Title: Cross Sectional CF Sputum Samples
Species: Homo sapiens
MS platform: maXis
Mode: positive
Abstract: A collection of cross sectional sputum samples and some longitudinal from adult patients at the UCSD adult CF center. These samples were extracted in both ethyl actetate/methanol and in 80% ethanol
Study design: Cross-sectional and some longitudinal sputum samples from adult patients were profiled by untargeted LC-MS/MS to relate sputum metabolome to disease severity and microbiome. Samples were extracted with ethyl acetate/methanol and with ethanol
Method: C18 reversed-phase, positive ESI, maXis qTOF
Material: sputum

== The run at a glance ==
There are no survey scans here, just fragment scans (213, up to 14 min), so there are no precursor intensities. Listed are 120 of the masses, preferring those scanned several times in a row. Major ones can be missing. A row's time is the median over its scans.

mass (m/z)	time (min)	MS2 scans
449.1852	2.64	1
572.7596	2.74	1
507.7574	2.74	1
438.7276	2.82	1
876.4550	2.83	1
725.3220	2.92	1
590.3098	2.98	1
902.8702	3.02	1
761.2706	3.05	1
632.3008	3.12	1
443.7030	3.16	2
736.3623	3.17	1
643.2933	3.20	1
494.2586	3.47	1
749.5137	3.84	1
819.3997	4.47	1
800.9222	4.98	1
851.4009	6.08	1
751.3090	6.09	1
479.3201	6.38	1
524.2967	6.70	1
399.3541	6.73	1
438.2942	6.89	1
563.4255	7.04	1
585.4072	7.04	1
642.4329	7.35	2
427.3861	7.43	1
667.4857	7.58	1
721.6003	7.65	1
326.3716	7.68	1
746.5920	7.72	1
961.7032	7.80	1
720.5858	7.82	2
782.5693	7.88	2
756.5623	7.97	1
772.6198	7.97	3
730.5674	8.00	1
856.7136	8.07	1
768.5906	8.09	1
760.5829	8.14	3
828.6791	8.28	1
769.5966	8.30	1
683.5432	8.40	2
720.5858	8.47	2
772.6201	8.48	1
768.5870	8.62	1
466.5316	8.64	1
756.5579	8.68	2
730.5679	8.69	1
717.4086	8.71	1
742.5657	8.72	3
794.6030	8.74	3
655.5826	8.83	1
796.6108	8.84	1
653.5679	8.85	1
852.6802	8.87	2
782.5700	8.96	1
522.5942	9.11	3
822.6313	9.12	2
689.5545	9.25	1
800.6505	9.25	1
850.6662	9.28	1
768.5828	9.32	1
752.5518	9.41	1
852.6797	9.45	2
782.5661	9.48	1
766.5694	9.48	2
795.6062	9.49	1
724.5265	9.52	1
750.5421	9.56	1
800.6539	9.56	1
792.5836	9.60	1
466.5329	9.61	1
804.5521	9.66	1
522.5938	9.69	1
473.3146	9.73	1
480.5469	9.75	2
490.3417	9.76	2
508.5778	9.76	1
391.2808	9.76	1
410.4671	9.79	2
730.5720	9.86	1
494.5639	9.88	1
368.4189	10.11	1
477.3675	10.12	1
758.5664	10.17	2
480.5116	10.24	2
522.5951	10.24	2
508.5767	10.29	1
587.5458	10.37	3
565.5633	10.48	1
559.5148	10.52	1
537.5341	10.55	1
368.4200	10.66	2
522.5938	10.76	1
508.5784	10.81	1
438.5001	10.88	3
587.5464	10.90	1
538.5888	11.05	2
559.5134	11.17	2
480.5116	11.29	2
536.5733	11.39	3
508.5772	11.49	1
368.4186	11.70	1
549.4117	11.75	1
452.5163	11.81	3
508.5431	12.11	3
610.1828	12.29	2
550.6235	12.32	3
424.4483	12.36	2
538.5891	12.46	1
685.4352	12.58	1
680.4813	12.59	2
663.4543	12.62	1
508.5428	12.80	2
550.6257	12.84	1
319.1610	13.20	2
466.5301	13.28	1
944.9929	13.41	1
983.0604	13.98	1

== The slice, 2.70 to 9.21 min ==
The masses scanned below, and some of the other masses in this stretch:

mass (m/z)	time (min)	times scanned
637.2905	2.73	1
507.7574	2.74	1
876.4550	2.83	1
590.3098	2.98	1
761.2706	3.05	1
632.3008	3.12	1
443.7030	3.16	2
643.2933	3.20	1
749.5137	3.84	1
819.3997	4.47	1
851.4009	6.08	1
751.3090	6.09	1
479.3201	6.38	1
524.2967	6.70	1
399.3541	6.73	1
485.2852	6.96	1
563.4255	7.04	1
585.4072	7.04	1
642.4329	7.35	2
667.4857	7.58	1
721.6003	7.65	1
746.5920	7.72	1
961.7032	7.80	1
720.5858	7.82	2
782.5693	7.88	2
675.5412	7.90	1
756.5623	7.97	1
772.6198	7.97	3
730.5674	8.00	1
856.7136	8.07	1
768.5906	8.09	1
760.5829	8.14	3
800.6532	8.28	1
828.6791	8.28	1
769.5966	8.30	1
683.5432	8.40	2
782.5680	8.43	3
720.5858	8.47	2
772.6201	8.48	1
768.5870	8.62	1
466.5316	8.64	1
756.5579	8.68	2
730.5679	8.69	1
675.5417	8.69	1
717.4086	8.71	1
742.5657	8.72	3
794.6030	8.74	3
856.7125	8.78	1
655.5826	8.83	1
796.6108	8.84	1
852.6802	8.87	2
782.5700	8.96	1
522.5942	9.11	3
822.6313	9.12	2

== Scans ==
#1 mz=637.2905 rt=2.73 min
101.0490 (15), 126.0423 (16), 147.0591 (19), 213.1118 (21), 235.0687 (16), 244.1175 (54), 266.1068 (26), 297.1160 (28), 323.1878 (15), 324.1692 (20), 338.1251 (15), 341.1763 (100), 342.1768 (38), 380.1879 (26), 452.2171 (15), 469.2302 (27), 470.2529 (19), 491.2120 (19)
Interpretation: Ranked ion formulas (unconfirmed): C30H45N4O9S+ 0.10. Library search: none.

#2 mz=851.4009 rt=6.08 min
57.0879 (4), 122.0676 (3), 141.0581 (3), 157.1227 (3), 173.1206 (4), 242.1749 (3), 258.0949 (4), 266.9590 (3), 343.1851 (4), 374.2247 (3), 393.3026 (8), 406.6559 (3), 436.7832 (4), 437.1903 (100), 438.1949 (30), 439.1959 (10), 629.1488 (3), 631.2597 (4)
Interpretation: Ion formula probably C48H60NaO12+. This scan alone may not settle the call. Confidence 0.61.
Chance of each structure for C24H30O6 [2M+Na]+:
- Eplerenone, COC(=O)C1CC2=CC(=O)CCC2(C)C23OC2CC2(C)C(CCC24CCC(=O)O4)C13 29%
- other 71%
Fragment ions:
- 393.3026 C24H41O4+

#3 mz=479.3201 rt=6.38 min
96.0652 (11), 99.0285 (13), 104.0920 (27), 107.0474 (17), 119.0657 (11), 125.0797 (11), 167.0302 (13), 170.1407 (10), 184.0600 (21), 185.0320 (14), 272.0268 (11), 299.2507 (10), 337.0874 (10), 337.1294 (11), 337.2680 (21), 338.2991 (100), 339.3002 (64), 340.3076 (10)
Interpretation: Precursor loses C2H8NO4P to 338.2991. No formula scored well. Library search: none.

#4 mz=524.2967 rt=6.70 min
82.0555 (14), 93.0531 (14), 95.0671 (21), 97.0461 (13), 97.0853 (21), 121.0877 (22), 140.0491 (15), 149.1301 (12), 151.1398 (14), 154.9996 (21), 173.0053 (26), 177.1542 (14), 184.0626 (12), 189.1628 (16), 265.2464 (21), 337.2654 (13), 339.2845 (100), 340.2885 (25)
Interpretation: Ion formula probably C24H47NO9P+. This scan alone may not settle the call.

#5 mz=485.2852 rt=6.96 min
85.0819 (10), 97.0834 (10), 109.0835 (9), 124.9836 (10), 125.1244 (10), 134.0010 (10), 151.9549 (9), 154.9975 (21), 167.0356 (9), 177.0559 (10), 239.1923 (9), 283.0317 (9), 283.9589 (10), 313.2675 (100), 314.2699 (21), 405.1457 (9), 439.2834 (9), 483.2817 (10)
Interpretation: Tentatively the lipid LPG 16:0 (C22H45O9P, [M+H]+). Confidence 0.58.
Fragment ions:
- 439.2834 C21H44O7P+ (loss of CH2O2)

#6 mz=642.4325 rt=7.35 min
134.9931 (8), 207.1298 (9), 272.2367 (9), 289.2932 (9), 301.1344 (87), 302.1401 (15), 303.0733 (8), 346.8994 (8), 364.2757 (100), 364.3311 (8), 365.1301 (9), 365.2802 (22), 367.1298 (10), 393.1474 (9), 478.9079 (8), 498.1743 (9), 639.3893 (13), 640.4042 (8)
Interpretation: Ranked ion formulas (unconfirmed): C31H65NO10P+ 0.17. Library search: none.

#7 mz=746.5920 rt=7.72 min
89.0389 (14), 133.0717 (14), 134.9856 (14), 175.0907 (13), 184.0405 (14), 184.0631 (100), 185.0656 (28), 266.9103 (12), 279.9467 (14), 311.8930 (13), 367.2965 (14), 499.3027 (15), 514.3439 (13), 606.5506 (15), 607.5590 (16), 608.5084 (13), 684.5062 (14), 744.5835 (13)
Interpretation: No formula scored well. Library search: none.

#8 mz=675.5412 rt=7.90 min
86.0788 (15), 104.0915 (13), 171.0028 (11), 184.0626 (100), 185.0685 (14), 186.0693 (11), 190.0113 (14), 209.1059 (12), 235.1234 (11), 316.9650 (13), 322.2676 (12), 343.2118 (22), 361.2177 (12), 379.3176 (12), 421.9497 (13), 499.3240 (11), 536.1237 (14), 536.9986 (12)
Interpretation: Ion formula probably C37H76N2O6P+. This scan alone may not settle the call.

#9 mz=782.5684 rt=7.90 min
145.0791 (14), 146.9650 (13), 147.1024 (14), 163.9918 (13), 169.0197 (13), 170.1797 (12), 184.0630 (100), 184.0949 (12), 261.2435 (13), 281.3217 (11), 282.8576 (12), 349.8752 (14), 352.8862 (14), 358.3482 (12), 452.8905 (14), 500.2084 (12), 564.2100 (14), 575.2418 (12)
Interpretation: Ion formula probably C44H81NO8P+.

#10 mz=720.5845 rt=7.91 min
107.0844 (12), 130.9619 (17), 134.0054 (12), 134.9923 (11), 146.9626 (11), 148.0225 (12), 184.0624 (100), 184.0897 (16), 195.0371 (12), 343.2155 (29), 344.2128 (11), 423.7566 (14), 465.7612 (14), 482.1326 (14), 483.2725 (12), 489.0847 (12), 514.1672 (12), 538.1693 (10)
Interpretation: Ion formula probably C40H83NO7P+. This scan alone may not settle the call. Much of the strong signal is not assigned to this ion.

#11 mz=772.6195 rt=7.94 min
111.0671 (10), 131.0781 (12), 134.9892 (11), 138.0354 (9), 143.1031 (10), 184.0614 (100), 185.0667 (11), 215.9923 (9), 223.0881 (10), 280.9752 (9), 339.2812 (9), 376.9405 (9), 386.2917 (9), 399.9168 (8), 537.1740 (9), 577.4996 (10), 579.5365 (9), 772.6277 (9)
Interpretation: Tentatively the lipid PC O-36:2 (C44H86NO7P, [M+H]+). This scan alone may not settle the call. Confidence 0.68.
Fragment ions:
- 772.6277 C44H87NO7P+ precursor
- 579.5365 C37H71O4+

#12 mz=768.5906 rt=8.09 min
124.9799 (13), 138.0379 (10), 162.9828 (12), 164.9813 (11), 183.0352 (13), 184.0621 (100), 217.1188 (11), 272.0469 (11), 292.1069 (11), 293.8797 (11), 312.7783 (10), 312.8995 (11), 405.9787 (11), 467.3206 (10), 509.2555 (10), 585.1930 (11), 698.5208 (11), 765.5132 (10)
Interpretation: Ion formula probably C44H83NO7P+. This scan alone may not settle the call.

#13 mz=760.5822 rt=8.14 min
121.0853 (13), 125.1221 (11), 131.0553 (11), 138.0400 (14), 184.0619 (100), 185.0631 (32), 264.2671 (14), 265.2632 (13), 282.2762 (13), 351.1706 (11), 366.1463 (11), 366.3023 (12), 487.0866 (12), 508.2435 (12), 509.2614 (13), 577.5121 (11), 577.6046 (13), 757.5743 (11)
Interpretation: Ion formula probably C42H83NO8P+. This scan alone may not settle the call.

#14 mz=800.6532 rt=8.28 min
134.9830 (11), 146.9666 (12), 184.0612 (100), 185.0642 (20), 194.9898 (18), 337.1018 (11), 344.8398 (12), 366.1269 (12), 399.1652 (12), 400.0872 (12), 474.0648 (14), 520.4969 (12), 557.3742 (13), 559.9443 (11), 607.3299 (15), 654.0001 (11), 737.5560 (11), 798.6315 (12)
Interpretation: Ion formula probably C46H91NO7P+. This scan alone may not settle the call.

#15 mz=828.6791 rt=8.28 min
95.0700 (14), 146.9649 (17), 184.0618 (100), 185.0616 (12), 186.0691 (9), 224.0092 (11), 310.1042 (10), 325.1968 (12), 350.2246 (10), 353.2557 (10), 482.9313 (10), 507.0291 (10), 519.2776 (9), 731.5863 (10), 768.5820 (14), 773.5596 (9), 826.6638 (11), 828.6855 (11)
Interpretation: Ion formula probably C48H95NO7P+. This scan alone may not settle the call.

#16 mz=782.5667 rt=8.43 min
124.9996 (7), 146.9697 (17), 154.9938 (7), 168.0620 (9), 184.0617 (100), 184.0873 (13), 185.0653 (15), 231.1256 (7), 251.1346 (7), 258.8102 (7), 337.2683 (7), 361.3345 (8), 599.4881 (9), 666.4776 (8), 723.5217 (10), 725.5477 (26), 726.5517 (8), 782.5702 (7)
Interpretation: Ion formula probably C44H81NO8P+.

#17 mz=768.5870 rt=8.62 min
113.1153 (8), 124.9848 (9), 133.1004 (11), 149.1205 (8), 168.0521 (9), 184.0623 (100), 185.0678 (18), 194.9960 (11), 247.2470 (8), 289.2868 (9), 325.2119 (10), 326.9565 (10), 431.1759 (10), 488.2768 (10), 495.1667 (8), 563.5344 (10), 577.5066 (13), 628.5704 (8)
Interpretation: Ion formula C44H83NO7P+; adduct and structure open. This scan alone may not settle the call.

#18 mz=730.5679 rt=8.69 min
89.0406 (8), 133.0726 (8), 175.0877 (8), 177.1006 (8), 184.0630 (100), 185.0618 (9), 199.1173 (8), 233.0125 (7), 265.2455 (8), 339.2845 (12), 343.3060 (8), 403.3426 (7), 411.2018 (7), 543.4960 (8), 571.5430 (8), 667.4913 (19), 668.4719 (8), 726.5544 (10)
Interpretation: Ion formula probably C41H81NO7P+. This scan alone may not settle the call.

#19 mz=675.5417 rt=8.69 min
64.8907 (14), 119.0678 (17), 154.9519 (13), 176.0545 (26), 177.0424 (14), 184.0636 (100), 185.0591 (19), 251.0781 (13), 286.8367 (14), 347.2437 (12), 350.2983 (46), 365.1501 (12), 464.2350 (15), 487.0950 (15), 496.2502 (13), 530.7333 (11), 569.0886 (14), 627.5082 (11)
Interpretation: Ion formula probably C37H76N2O6P+.

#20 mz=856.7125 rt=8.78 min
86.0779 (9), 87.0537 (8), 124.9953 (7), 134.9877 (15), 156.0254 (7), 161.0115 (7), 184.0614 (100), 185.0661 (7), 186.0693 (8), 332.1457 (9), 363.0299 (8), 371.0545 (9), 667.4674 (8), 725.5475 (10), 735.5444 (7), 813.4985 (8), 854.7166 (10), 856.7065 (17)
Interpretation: Tentatively the lipid PC O-42:2 (C50H98NO7P, [M+H]+). This scan alone may not settle the call. Confidence 0.69.

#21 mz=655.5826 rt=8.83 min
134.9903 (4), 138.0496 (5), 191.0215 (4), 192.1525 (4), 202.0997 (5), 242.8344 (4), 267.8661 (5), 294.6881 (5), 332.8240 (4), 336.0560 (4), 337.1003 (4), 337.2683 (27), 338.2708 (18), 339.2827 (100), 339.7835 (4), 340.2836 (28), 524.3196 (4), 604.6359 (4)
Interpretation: Ion formula probably C38H80NaO6+. This scan alone may not settle the call. Much of the strong signal is not assigned to this ion.

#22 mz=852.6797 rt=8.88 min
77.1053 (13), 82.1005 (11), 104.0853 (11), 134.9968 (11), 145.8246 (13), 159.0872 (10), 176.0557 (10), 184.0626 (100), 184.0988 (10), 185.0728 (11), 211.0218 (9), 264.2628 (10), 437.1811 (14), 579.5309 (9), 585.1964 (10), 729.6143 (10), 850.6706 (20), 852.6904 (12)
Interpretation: Ion formula probably C50H95NO7P+. This scan alone may not settle the call. Much of the strong signal is not assigned to this ion.

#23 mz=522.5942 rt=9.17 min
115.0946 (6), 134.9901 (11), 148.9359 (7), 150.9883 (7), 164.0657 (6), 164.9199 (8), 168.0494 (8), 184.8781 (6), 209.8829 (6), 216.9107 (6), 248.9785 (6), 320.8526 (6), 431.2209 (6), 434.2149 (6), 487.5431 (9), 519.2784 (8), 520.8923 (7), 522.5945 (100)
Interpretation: Ion formula probably C36H76N+. This scan alone may not settle the call.

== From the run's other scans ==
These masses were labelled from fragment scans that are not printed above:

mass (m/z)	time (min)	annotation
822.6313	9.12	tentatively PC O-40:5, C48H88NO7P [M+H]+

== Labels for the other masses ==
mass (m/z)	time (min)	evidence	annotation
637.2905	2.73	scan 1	not assigned
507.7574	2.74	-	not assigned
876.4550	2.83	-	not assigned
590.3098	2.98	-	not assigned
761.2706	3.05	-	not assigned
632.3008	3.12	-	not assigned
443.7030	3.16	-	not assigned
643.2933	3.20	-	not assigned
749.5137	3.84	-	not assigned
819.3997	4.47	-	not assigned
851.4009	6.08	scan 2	tentatively C48H60NaO12+
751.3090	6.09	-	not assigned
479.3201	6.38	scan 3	not assigned
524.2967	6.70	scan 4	tentatively C24H47NO9P+
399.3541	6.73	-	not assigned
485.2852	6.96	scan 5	tentatively LPG 16:0, C22H45O9P [M+H]+
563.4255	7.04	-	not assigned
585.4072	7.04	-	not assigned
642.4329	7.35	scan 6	not assigned
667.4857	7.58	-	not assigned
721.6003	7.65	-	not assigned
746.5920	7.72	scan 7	not assigned
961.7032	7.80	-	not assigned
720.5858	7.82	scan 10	tentatively C40H83NO7P+ (the spectrum may be mixed)
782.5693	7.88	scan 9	tentatively C44H81NO8P+
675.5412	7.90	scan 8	tentatively C37H76N2O6P+
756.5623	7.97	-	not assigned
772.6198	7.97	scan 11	tentatively PC O-36:2, C44H86NO7P [M+H]+
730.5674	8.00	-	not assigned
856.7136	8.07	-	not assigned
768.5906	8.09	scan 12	tentatively C44H83NO7P+
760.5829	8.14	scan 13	tentatively C42H83NO8P+
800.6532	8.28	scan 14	tentatively C46H91NO7P+
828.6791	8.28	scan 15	tentatively C48H95NO7P+
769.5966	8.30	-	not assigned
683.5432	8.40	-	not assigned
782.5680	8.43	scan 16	tentatively C44H81NO8P+
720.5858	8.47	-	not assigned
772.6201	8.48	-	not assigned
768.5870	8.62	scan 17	probably C44H83NO7P+
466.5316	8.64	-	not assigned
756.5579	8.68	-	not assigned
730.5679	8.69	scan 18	tentatively C41H81NO7P+
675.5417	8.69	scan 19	tentatively C37H76N2O6P+
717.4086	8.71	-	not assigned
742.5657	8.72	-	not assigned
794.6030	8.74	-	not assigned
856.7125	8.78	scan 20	tentatively PC O-42:2, C50H98NO7P [M+H]+
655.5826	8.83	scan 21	tentatively C38H80NaO6+ (the spectrum may be mixed)
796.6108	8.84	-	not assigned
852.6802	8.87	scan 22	tentatively C50H95NO7P+ (the spectrum may be mixed)
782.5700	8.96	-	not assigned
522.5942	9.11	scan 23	tentatively C36H76N+